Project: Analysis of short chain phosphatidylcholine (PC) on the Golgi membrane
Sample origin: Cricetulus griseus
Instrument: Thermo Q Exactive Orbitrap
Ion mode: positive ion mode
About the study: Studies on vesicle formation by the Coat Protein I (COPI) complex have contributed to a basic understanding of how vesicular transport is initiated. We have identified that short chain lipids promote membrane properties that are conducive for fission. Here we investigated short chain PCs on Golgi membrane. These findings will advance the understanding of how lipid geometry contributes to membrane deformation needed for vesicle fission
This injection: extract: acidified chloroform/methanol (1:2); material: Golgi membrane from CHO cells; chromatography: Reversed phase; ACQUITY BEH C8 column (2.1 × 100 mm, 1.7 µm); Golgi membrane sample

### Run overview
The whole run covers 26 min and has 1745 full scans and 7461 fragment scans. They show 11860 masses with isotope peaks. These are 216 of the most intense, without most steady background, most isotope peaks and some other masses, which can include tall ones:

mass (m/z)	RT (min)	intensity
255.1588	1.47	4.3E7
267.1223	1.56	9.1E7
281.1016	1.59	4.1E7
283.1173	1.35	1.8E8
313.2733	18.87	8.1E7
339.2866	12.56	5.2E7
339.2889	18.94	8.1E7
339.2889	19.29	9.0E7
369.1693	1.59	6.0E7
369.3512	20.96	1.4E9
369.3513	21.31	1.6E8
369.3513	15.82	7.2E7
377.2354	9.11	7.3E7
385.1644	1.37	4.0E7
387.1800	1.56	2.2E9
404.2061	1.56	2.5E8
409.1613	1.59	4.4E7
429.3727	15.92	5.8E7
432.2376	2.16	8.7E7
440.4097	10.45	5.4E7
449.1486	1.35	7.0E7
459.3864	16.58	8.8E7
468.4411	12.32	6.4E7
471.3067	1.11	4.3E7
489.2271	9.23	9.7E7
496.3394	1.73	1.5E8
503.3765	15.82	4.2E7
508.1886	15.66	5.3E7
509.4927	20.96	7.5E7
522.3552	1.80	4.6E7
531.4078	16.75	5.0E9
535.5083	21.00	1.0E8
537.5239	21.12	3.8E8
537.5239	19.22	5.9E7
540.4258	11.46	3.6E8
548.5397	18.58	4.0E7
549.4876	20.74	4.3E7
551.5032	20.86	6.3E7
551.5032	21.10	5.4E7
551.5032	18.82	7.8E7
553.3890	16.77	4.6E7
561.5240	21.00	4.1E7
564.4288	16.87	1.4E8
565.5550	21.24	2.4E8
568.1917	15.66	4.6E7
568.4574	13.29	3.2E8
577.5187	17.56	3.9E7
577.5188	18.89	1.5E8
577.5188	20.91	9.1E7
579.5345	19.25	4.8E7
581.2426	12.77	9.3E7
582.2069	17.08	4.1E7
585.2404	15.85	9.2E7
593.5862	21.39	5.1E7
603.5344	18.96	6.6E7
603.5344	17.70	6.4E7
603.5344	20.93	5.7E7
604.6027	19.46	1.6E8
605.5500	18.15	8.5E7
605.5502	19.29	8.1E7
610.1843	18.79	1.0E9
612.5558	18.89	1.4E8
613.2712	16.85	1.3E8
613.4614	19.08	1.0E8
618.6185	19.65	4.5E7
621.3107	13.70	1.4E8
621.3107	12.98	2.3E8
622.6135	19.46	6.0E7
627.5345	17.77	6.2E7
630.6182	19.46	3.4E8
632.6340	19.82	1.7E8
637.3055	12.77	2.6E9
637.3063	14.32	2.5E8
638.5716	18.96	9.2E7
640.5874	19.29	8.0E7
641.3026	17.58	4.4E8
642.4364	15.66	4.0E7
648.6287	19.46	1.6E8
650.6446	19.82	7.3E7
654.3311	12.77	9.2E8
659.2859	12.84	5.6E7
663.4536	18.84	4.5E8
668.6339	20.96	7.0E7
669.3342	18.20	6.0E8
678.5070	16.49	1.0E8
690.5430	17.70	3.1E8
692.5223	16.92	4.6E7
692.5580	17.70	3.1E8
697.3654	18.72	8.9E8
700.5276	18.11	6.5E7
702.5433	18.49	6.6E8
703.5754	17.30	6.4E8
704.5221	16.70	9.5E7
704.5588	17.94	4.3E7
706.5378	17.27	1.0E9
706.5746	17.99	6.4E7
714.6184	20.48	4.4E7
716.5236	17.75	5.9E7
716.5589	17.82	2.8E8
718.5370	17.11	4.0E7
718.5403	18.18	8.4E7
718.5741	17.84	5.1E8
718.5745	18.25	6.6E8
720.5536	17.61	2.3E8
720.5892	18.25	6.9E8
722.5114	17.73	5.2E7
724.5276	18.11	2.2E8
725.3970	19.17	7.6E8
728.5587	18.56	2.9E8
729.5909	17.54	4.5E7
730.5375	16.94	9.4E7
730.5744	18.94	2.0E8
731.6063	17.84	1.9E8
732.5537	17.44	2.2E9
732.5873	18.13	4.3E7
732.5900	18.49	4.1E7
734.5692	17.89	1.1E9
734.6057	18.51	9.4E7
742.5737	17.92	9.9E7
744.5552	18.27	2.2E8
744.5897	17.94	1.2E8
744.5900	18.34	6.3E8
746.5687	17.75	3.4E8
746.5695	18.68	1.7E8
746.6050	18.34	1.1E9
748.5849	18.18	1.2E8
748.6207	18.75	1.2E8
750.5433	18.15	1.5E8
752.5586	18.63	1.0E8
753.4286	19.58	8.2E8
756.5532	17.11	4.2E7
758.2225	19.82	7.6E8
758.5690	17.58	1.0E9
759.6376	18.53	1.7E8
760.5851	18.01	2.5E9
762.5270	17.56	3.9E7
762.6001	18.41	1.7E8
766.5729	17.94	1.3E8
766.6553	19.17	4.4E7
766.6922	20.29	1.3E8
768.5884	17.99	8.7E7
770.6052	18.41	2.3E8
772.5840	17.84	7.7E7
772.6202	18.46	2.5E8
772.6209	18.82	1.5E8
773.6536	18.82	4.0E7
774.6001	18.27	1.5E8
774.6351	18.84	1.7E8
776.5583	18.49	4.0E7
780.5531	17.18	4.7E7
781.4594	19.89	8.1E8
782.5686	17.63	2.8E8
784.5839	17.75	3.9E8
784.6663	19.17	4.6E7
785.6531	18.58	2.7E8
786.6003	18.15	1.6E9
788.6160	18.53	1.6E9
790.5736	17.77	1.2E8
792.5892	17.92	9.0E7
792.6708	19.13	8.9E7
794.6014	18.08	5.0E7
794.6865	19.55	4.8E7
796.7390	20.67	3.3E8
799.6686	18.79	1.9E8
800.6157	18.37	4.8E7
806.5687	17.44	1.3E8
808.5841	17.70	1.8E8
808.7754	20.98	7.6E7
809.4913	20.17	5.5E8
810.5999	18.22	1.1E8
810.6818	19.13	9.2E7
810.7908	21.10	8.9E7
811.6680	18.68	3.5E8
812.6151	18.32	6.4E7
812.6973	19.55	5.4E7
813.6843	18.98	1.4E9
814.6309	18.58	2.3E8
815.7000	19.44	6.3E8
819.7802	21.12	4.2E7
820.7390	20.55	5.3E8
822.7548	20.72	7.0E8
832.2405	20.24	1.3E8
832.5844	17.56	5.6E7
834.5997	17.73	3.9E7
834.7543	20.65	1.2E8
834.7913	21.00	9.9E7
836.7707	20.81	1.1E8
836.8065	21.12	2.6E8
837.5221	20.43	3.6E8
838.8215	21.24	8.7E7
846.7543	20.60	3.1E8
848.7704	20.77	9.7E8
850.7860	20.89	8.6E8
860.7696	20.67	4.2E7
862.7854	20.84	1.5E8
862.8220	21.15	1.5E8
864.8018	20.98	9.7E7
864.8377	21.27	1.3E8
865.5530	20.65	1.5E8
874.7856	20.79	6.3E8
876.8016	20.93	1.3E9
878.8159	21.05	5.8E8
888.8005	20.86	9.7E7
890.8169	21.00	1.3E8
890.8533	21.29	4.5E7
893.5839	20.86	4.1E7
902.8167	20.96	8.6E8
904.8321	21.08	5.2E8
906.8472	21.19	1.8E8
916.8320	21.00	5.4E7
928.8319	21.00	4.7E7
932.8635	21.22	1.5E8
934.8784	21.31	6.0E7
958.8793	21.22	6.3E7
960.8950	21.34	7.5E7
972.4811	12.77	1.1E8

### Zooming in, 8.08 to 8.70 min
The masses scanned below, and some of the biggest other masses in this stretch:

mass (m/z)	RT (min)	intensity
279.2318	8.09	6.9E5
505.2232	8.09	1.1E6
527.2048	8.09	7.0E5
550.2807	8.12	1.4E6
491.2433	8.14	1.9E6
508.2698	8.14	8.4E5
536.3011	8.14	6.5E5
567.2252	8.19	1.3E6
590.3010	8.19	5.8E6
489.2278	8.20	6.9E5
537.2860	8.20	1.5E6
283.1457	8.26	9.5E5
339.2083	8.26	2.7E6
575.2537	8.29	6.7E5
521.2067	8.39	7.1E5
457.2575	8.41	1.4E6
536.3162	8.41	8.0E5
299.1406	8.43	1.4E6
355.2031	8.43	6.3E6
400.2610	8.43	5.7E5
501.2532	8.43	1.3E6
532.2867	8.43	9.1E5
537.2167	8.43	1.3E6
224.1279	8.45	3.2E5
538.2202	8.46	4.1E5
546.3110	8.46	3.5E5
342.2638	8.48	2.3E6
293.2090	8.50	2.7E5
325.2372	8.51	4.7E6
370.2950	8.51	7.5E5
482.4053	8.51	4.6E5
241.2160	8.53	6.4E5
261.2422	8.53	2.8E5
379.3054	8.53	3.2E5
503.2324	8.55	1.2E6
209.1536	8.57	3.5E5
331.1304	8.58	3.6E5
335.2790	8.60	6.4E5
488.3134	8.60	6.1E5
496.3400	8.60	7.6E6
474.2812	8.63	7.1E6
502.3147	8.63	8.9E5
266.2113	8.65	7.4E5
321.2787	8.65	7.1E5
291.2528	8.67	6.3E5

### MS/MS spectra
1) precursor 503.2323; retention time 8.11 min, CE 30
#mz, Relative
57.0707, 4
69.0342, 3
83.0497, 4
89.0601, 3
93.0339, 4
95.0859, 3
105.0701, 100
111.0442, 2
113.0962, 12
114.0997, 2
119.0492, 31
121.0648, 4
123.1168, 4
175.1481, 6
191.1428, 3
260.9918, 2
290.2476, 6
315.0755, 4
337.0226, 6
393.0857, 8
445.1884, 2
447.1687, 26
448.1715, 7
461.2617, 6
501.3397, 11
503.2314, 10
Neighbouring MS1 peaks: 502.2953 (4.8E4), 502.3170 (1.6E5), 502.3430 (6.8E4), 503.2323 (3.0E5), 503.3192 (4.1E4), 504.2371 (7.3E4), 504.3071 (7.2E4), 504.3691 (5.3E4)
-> Small ions: 113.0962 C7H13O+, 105.0701 C8H9+. No formula scored well. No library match.

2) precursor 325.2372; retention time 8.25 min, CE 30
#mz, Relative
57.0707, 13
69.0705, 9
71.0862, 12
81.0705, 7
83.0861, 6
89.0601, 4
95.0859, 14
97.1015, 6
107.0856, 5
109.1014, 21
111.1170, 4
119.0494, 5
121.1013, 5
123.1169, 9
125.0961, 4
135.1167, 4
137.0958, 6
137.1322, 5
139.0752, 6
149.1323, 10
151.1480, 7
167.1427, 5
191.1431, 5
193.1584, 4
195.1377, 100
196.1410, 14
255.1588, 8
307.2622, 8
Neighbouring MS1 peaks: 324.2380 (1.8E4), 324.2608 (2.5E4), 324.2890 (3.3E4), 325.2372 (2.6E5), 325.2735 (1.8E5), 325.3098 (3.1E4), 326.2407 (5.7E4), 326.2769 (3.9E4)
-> Ion C19H33O4+, likely [M+H]+ of C19H32O4; structure open. Confidence 0.97.
Peak formulas, by exact mass:
  m/z 57.0707 C4H9+
  m/z 69.0705 C5H9+
  m/z 71.0862 C5H11+
  m/z 81.0705 C6H9+
  m/z 83.0861 C6H11+
  m/z 95.0859 C7H11+
  m/z 97.1015 C7H13+
  m/z 107.0856 C8H11+
  m/z 109.1014 C8H13+
  m/z 111.1170 C8H15+
  m/z 119.0494 C8H7O+
  m/z 121.1013 C9H13+
  m/z 137.0958 C9H13O+
  m/z 137.1322 C10H17+
  m/z 139.0752 C8H11O2+
  m/z 149.1323 C11H17+
  m/z 151.1480 C11H19+
  m/z 167.1427 C11H19O+
  m/z 191.1431 C13H19O+
  m/z 193.1584 C13H21O+
  m/z 195.1377 C12H19O2+
  m/z 255.1588 C14H23O4+ (loss of C5H10)

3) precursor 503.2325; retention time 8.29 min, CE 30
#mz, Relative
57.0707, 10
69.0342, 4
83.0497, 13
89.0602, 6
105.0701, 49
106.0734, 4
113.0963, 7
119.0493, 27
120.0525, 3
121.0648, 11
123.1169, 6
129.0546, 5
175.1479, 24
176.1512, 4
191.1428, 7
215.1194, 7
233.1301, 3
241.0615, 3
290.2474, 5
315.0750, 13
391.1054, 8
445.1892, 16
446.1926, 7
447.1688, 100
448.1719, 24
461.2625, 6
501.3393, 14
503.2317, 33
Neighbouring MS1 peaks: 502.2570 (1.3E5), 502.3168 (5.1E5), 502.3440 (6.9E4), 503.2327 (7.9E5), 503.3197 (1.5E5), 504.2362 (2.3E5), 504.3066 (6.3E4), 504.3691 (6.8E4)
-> Small ions: 121.0648 C8H9O+, 113.0963 C7H13O+, 105.0701 C8H9+, 89.0602 C4H9O2+, 83.0497 C5H7O+. No formula scored well. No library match.

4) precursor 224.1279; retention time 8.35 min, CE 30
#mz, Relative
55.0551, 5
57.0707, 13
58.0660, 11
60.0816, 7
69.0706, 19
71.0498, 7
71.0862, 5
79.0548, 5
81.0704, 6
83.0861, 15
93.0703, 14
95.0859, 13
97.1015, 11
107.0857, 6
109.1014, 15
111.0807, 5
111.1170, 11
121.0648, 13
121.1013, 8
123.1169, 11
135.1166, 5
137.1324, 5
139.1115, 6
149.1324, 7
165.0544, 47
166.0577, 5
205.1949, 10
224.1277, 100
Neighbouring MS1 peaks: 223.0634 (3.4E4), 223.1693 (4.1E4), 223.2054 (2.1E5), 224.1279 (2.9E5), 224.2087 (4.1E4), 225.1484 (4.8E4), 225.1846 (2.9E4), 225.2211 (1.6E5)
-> Best ion formula, uncertain: C12H18NO3+. Confidence 0.80.
Peak formulas, by exact mass:
  m/z 55.0551 C4H7+
  m/z 57.0707 C4H9+
  m/z 58.0660 C3H8N+
  m/z 60.0816 C3H10N+
  m/z 69.0706 C5H9+
  m/z 71.0498 C4H7O+
  m/z 71.0862 C5H11+
  m/z 79.0548 C6H7+
  m/z 81.0704 C6H9+
  m/z 83.0861 C6H11+
  m/z 93.0703 C7H9+
  m/z 95.0859 C7H11+
  m/z 97.1015 C7H13+
  m/z 107.0857 C8H11+
  m/z 109.1014 C8H13+
  m/z 111.0807 C7H11O+
  m/z 111.1170 C8H15+
  m/z 121.0648 C8H9O+
  m/z 121.1013 C9H13+
  m/z 135.1166 C10H15+ (loss of C2H3NO3)
  m/z 137.1324 C10H17+ (loss of C2HNO3)
  m/z 139.1115 C9H15O+ (loss of C3H3NO2)
  m/z 149.1324 C11H17+ (loss of CHNO3)
  m/z 165.0544 C9H9O3+ (loss of C3H9N)
  m/z 224.1277 precursor

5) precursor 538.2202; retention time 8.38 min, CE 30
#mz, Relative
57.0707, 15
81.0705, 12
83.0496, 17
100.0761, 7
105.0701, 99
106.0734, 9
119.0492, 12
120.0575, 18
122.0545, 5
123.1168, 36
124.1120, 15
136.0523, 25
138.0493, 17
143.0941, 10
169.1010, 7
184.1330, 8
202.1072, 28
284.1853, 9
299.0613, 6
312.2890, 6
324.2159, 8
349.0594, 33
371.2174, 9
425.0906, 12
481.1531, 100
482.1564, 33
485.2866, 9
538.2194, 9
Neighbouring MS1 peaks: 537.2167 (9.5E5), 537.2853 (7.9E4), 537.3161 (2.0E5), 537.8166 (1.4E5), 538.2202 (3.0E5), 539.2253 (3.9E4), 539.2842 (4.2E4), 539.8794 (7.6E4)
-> Small ions: 169.1010 C13H13+, 124.1120 C8H14N+, 105.0701 C8H9+, 100.0761 C5H10NO+, 83.0496 C5H7O+, 81.0705 C6H9+. No formula scored well. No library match.

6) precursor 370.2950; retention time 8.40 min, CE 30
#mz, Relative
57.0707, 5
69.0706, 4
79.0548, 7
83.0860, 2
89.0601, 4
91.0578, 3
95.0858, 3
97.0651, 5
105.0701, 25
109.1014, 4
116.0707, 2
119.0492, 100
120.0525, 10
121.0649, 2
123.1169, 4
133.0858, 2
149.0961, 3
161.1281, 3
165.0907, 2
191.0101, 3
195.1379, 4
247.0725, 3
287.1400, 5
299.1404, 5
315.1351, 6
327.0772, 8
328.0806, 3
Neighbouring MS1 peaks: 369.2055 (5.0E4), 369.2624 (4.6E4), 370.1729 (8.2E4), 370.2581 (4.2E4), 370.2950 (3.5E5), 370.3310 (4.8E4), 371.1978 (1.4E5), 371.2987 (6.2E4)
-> Ion C21H40NO4+, likely [M+NH4]+ of C21H36O4; structure open. Confidence 0.77.
Peak formulas, by exact mass:
  m/z 57.0707 C4H9+
  m/z 69.0706 C5H9+
  m/z 79.0548 C6H7+
  m/z 97.0651 C6H9O+
  m/z 105.0701 C8H9+
  m/z 119.0492 C8H7O+

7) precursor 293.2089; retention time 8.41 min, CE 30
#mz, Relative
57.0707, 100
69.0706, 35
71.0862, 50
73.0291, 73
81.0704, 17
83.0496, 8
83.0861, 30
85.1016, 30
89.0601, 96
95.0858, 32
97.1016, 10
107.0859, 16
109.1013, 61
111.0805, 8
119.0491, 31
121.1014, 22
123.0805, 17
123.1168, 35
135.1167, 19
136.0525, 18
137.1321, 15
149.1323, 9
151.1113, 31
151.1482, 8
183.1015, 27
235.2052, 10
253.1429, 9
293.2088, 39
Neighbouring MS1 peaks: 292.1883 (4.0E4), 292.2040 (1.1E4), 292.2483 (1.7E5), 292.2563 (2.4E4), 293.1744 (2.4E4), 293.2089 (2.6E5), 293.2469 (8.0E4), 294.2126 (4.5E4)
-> Small ions: 151.1482 C11H19+, 137.1321 C10H17+, 111.0805 C7H11O+, 109.1013 C8H13+, 97.1016 C7H13+, 95.0858 C7H11+, 89.0601 C4H9O2+, 85.1016 C6H13+, 83.0861 C6H11+, 83.0496 C5H7O+, 81.0704 C6H9+, 73.0291 C3H5O2+, 71.0862 C5H11+, 69.0706 C5H9+. Possible markers: 89.0601 (polyethylene glycol unit). No formula scored well. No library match.

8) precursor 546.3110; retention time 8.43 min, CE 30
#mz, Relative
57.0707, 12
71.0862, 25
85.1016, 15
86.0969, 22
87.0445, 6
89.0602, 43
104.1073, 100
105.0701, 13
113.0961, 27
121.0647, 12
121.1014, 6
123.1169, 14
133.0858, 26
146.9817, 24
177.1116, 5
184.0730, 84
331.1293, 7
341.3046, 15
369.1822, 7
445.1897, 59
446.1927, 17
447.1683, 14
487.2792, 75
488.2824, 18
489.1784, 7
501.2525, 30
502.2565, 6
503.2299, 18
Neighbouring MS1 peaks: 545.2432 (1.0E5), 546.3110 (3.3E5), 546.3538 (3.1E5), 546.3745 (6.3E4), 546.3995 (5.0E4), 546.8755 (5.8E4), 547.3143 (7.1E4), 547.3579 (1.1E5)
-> Small ions: 121.1014 C9H13+, 121.0647 C8H9O+, 113.0961 C7H13O+, 105.0701 C8H9+, 104.1073 C5H14NO+, 89.0602 C4H9O2+, 87.0445 C4H7O2+, 86.0969 C5H12N+, 85.1016 C6H13+, 71.0862 C5H11+. Possible markers: 104.1073 (choline), 89.0602 (polyethylene glycol unit). No formula scored well. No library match. The spectrum may be mixed.

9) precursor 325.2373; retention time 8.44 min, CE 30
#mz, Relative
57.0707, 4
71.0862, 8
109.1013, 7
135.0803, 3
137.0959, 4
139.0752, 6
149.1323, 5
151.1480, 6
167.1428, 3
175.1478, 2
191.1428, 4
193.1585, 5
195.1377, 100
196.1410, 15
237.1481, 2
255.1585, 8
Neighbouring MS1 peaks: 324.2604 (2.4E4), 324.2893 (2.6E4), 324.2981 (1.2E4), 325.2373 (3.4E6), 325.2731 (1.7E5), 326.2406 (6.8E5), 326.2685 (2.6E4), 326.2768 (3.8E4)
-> Ion C19H33O4+, likely [M+H]+ of C19H32O4; structure open. Confidence 0.98.
Peak formulas, by exact mass:
  m/z 57.0707 C4H9+
  m/z 71.0862 C5H11+
  m/z 109.1013 C8H13+
  m/z 137.0959 C9H13O+
  m/z 139.0752 C8H11O2+
  m/z 149.1323 C11H17+
  m/z 151.1480 C11H19+
  m/z 193.1585 C13H21O+
  m/z 195.1377 C12H19O2+

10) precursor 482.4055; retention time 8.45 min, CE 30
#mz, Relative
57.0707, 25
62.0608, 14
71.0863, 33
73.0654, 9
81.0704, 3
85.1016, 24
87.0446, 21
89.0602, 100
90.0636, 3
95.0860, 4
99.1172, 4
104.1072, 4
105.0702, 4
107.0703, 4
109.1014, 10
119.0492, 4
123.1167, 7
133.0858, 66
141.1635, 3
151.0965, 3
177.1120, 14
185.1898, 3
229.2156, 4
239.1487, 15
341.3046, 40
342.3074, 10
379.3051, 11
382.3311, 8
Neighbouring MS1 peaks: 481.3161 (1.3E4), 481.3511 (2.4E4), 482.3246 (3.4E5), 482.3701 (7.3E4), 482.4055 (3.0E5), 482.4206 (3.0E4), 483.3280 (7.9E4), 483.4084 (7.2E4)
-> Ion C25H56NO7+, likely [M+NH4]+ of C25H52O7; structure open. Confidence 0.78. The spectrum may be mixed.
Peak formulas, by exact mass:
  m/z 57.0707 C4H9+
  m/z 71.0863 C5H11+
  m/z 73.0654 C4H9O+
  m/z 85.1016 C6H13+
  m/z 87.0446 C4H7O2+
  m/z 99.1172 C7H15+
  m/z 109.1014 C8H13+
  m/z 239.1487 C10H23O6+
  m/z 379.3051 C20H43O6+
  m/z 382.3311 C23H44NO3+

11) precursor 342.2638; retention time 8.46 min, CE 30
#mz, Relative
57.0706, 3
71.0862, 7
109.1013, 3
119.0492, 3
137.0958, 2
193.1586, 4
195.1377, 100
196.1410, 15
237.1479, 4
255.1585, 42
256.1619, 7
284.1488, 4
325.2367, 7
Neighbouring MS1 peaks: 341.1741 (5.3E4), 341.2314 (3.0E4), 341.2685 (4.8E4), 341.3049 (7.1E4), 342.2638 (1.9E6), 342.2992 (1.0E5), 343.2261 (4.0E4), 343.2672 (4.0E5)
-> This mass peaks at the same time as that of scan 2, and the two masses fit one molecule, C19H32O4, as [M+H]+ there and [M+NH4]+ here. So this ion is probably C19H36NO4+.
Peak formulas, by exact mass:
  m/z 71.0862 C5H11+
  m/z 193.1586 C13H21O+
  m/z 195.1377 C12H19O2+

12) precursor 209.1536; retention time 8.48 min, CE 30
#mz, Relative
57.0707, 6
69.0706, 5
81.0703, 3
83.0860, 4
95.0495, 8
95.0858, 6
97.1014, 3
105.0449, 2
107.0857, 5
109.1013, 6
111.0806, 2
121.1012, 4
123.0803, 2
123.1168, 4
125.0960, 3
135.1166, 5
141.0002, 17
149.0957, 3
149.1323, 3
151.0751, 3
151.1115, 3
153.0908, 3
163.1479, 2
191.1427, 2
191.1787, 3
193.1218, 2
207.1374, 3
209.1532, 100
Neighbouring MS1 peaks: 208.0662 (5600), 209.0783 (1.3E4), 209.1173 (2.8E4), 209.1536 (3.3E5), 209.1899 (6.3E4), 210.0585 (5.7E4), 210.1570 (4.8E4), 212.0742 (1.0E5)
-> Ion C13H21O2+, likely [M+H]+ of C13H20O2; structure open. Confidence 0.86.
Peak formulas, by exact mass:
  m/z 57.0707 C4H9+
  m/z 69.0706 C5H9+
  m/z 81.0703 C6H9+
  m/z 83.0860 C6H11+
  m/z 95.0495 C6H7O+
  m/z 95.0858 C7H11+
  m/z 97.1014 C7H13+
  m/z 107.0857 C8H11+
  m/z 109.1013 C8H13+
  m/z 111.0806 C7H11O+ (loss of C6H10O)
  m/z 121.1012 C9H13+ (loss of C4H8O2)
  m/z 123.0803 C8H11O+ (loss of C5H10O)
  m/z 125.0960 C8H13O+ (loss of C5H8O)
  m/z 135.1166 C10H15+ (loss of C3H6O2)
  m/z 149.0957 C10H13O+ (loss of C3H8O)
  m/z 149.1323 C11H17+ (loss of C2H4O2)
  m/z 151.0751 C9H11O2+ (loss of C4H10)
  m/z 151.1115 C10H15O+ (loss of C3H6O)
  m/z 153.0908 C9H13O2+ (loss of C4H8)
  m/z 163.1479 C12H19+ (loss of CH2O2)
  m/z 191.1427 C13H19O+ (loss of H2O)
  m/z 193.1218 C12H17O2+ (loss of CH4)
  m/z 209.1532 precursor

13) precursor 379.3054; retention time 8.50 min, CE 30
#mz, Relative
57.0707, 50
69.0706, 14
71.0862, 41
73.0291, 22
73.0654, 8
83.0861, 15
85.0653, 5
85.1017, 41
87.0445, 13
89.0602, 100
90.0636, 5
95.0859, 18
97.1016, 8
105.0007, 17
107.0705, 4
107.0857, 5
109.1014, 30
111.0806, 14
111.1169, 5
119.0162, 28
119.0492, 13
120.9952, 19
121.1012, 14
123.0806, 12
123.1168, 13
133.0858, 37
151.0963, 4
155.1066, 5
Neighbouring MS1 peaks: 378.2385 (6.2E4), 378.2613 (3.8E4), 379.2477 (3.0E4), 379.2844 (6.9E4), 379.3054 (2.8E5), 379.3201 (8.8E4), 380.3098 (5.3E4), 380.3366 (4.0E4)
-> Best ion formula, uncertain: C20H43O6+. Confidence 0.57.
Ranked candidates for C20H42O6 [M+H]+:
  2-[2-[2-[2-(2-decoxyethoxy)ethoxy]ethoxy]ethoxy]ethanol, CCCCCCCCCCOCCOCCOCCOCCOCCO (0.21)
  other (0.79)
Peak formulas, by exact mass:
  m/z 57.0707 C4H9+
  m/z 69.0706 C5H9+
  m/z 71.0862 C5H11+
  m/z 73.0291 C3H5O2+
  m/z 73.0654 C4H9O+
  m/z 83.0861 C6H11+
  m/z 85.0653 C5H9O+
  m/z 85.1017 C6H13+
  m/z 87.0445 C4H7O2+
  m/z 89.0602 C4H9O2+
  m/z 95.0859 C7H11+
  m/z 97.1016 C7H13+
  m/z 107.0705 C4H11O3+
  m/z 107.0857 C8H11+
  m/z 109.1014 C8H13+
  m/z 111.0806 C7H11O+
  m/z 111.1169 C8H15+
  m/z 119.0492 C8H7O+
  m/z 121.1012 C9H13+
  m/z 123.0806 C8H11O+
  m/z 133.0858 C6H13O3+
  m/z 151.0963 C6H15O4+
  m/z 155.1066 C9H15O2+

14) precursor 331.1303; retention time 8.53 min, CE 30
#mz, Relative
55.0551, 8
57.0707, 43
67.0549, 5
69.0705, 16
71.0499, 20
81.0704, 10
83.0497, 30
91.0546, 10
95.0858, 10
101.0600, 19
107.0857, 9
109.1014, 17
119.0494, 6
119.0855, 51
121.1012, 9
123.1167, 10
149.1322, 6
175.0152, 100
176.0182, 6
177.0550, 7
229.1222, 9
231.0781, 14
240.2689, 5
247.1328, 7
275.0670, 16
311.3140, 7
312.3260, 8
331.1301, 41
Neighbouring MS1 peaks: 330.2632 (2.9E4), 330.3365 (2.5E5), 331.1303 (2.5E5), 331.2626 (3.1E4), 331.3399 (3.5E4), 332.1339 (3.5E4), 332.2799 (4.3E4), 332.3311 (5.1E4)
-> Best ion formula, uncertain: C12H24N2NaO5S+. The call may need more than this one scan. Confidence 0.71. The spectrum may be mixed.
Peak formulas, by exact mass:
  m/z 55.0551 C4H7+
  m/z 57.0707 C4H9+
  m/z 67.0549 C5H7+
  m/z 69.0705 C5H9+
  m/z 71.0499 C4H7O+
  m/z 81.0704 C6H9+
  m/z 83.0497 C5H7O+
  m/z 91.0546 C7H7+
  m/z 95.0858 C7H11+
  m/z 101.0600 C5H9O2+
  m/z 107.0857 C8H11+
  m/z 109.1014 C8H13+
  m/z 119.0494 C8H7O+
  m/z 119.0855 C9H11+
  m/z 121.1012 C9H13+
  m/z 149.1322 C11H17+
  m/z 177.0550 C10H9O3+
  m/z 231.0781 C7H16N2NaO3S+
  m/z 275.0670 C8H16N2NaO5S+ (loss of C4H8)
  m/z 331.1301 precursor

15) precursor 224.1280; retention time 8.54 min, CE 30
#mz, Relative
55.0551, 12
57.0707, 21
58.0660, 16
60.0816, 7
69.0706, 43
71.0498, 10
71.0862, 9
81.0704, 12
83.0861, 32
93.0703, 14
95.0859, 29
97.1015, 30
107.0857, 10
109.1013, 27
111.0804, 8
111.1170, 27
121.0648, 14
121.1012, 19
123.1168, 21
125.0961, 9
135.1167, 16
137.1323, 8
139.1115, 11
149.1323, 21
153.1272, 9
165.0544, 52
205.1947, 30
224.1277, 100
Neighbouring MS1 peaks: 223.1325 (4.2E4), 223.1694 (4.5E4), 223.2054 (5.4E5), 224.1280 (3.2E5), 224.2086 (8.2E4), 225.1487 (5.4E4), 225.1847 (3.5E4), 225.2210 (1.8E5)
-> Best ion formula, uncertain: C12H18NO3+. Confidence 0.86.
Peak formulas, by exact mass:
  m/z 55.0551 C4H7+
  m/z 57.0707 C4H9+
  m/z 58.0660 C3H8N+
  m/z 60.0816 C3H10N+
  m/z 69.0706 C5H9+
  m/z 71.0498 C4H7O+
  m/z 71.0862 C5H11+
  m/z 81.0704 C6H9+
  m/z 83.0861 C6H11+
  m/z 93.0703 C7H9+
  m/z 95.0859 C7H11+
  m/z 97.1015 C7H13+
  m/z 107.0857 C8H11+
  m/z 109.1013 C8H13+
  m/z 111.0804 C7H11O+
  m/z 111.1170 C8H15+
  m/z 121.0648 C8H9O+
  m/z 121.1012 C9H13+
  m/z 125.0961 C8H13O+ (loss of C4H5NO2)
  m/z 135.1167 C10H15+ (loss of C2H3NO3)
  m/z 137.1323 C10H17+ (loss of C2HNO3)
  m/z 139.1115 C9H15O+ (loss of C3H3NO2)
  m/z 149.1323 C11H17+ (loss of CHNO3)
  m/z 153.1272 C10H17O+ (loss of C2HNO2)
  m/z 165.0544 C9H9O3+ (loss of C3H9N)
  m/z 224.1277 precursor

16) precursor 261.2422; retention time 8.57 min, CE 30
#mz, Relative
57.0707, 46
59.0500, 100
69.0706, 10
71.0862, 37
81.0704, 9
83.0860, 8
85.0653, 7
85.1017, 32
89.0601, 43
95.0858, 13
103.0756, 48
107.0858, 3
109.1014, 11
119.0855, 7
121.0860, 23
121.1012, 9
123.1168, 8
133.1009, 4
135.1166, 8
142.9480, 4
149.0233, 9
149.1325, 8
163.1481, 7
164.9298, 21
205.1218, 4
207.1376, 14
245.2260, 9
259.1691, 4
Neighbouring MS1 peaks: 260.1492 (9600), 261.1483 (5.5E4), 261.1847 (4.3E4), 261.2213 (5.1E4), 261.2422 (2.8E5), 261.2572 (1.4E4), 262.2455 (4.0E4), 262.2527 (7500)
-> Best ion formula, uncertain: C15H33O3+. The call may need more than this one scan. Confidence 0.83.
Ranked candidates for C15H32O3 [M+H]+:
  1-[2-(2-methoxyethoxy)ethoxy]decane, CCCCCCCCCCOCCOCCOC (0.32)
  other (0.68)
Peak formulas, by exact mass:
  m/z 57.0707 C4H9+
  m/z 59.0500 C3H7O+
  m/z 69.0706 C5H9+
  m/z 71.0862 C5H11+
  m/z 81.0704 C6H9+
  m/z 83.0860 C6H11+
  m/z 85.0653 C5H9O+
  m/z 85.1017 C6H13+
  m/z 95.0858 C7H11+
  m/z 103.0756 C5H11O2+
  m/z 109.1014 C8H13+
  m/z 121.0860 C5H13O3+
  m/z 121.1012 C9H13+
  m/z 135.1166 C10H15+
  m/z 163.1481 C12H19+

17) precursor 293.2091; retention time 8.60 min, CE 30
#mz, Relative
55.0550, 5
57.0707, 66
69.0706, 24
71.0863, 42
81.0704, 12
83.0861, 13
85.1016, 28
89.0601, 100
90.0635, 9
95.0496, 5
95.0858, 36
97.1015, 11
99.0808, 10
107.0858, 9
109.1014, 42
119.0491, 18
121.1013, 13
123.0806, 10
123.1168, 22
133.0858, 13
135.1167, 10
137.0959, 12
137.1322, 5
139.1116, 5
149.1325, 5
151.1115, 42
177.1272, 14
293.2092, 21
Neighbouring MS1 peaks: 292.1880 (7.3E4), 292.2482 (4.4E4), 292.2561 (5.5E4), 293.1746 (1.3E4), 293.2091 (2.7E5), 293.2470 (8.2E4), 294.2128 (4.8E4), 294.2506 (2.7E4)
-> Best ion formula, uncertain: C18H29O3+. Confidence 0.63.
Peak formulas, by exact mass:
  m/z 55.0550 C4H7+
  m/z 57.0707 C4H9+
  m/z 69.0706 C5H9+
  m/z 71.0863 C5H11+
  m/z 81.0704 C6H9+
  m/z 83.0861 C6H11+
  m/z 85.1016 C6H13+
  m/z 95.0496 C6H7O+
  m/z 95.0858 C7H11+
  m/z 97.1015 C7H13+
  m/z 99.0808 C6H11O+
  m/z 107.0858 C8H11+
  m/z 109.1014 C8H13+
  m/z 119.0491 C8H7O+
  m/z 121.1013 C9H13+
  m/z 123.0806 C8H11O+
  m/z 135.1167 C10H15+
  m/z 137.0959 C9H13O+
  m/z 137.1322 C10H17+
  m/z 139.1116 C9H15O+
  m/z 149.1325 C11H17+
  m/z 151.1115 C10H15O+
  m/z 177.1272 C12H17O+
  m/z 293.2092 precursor

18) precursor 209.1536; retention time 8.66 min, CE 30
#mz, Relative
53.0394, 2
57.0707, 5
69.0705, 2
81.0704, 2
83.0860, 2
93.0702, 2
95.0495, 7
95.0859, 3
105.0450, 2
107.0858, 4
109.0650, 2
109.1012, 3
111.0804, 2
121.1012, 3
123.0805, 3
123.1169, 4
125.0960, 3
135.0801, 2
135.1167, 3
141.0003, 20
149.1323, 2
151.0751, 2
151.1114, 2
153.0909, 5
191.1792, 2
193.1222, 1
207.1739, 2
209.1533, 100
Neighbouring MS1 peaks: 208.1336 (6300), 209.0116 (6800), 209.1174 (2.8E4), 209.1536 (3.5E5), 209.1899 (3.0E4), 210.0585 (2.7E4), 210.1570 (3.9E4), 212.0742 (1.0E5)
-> Ion C13H21O2+, likely [M+H]+ of C13H20O2; structure open. Confidence 0.86.
Peak formulas, by exact mass:
  m/z 53.0394 C4H5+
  m/z 57.0707 C4H9+
  m/z 69.0705 C5H9+
  m/z 81.0704 C6H9+
  m/z 83.0860 C6H11+
  m/z 93.0702 C7H9+
  m/z 95.0495 C6H7O+
  m/z 95.0859 C7H11+
  m/z 107.0858 C8H11+
  m/z 109.0650 C7H9O+
  m/z 109.1012 C8H13+
  m/z 111.0804 C7H11O+ (loss of C6H10O)
  m/z 121.1012 C9H13+ (loss of C4H8O2)
  m/z 123.0805 C8H11O+ (loss of C5H10O)
  m/z 125.0960 C8H13O+ (loss of C5H8O)
  m/z 135.0801 C9H11O+ (loss of C4H10O)
  m/z 135.1167 C10H15+ (loss of C3H6O2)
  m/z 149.1323 C11H17+ (loss of C2H4O2)
  m/z 151.0751 C9H11O2+ (loss of C4H10)
  m/z 151.1114 C10H15O+ (loss of C3H6O)
  m/z 153.0909 C9H13O2+ (loss of C4H8)
  m/z 193.1222 C12H17O2+ (loss of CH4)
  m/z 209.1533 precursor

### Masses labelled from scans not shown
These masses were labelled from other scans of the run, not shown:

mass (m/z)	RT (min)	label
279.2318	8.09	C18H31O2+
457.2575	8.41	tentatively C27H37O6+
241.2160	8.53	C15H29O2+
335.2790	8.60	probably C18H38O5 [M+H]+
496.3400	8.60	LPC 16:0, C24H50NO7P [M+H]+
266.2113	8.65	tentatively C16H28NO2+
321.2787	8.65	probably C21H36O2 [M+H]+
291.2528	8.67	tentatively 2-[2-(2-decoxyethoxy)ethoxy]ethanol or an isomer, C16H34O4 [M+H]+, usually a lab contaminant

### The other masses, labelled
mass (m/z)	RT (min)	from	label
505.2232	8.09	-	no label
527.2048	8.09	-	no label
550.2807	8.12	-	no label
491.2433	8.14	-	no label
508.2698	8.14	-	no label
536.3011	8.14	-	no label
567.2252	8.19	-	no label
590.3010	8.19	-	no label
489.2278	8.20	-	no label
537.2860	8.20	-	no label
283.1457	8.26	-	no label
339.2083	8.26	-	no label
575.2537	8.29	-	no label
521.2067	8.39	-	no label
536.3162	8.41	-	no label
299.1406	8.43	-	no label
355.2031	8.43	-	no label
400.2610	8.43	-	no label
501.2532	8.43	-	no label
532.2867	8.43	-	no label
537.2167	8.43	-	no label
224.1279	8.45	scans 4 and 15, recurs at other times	tentatively C12H18NO3+ (perhaps background, or a peak's tail)
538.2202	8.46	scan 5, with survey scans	probably an isotope peak of 537.2167
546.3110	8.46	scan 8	no label
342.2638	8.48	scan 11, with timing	probably [M+NH4]+ of the molecule that gives 325.2372 (C19H32O4)
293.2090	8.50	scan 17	tentatively C18H29O3+
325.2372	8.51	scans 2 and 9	probably C19H32O4 [M+H]+
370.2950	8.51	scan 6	probably C21H36O4 [M+NH4]+
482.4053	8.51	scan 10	probably C25H52O7 [M+NH4]+ (the spectrum may be mixed)
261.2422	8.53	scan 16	tentatively C15H33O3+
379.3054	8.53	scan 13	tentatively C20H43O6+
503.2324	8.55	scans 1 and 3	no label
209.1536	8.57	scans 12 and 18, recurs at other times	probably C13H20O2 [M+H]+ (perhaps background, or a peak's tail)
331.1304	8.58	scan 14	tentatively C12H24N2NaO5S+ (the spectrum may be mixed)
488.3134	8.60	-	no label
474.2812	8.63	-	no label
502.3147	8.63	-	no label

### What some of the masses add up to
- At 8.51 min, 2 masses probably come from one molecule, C19H32O4: 325.2372 [M+H]+ and 342.2638 [M+NH4]+.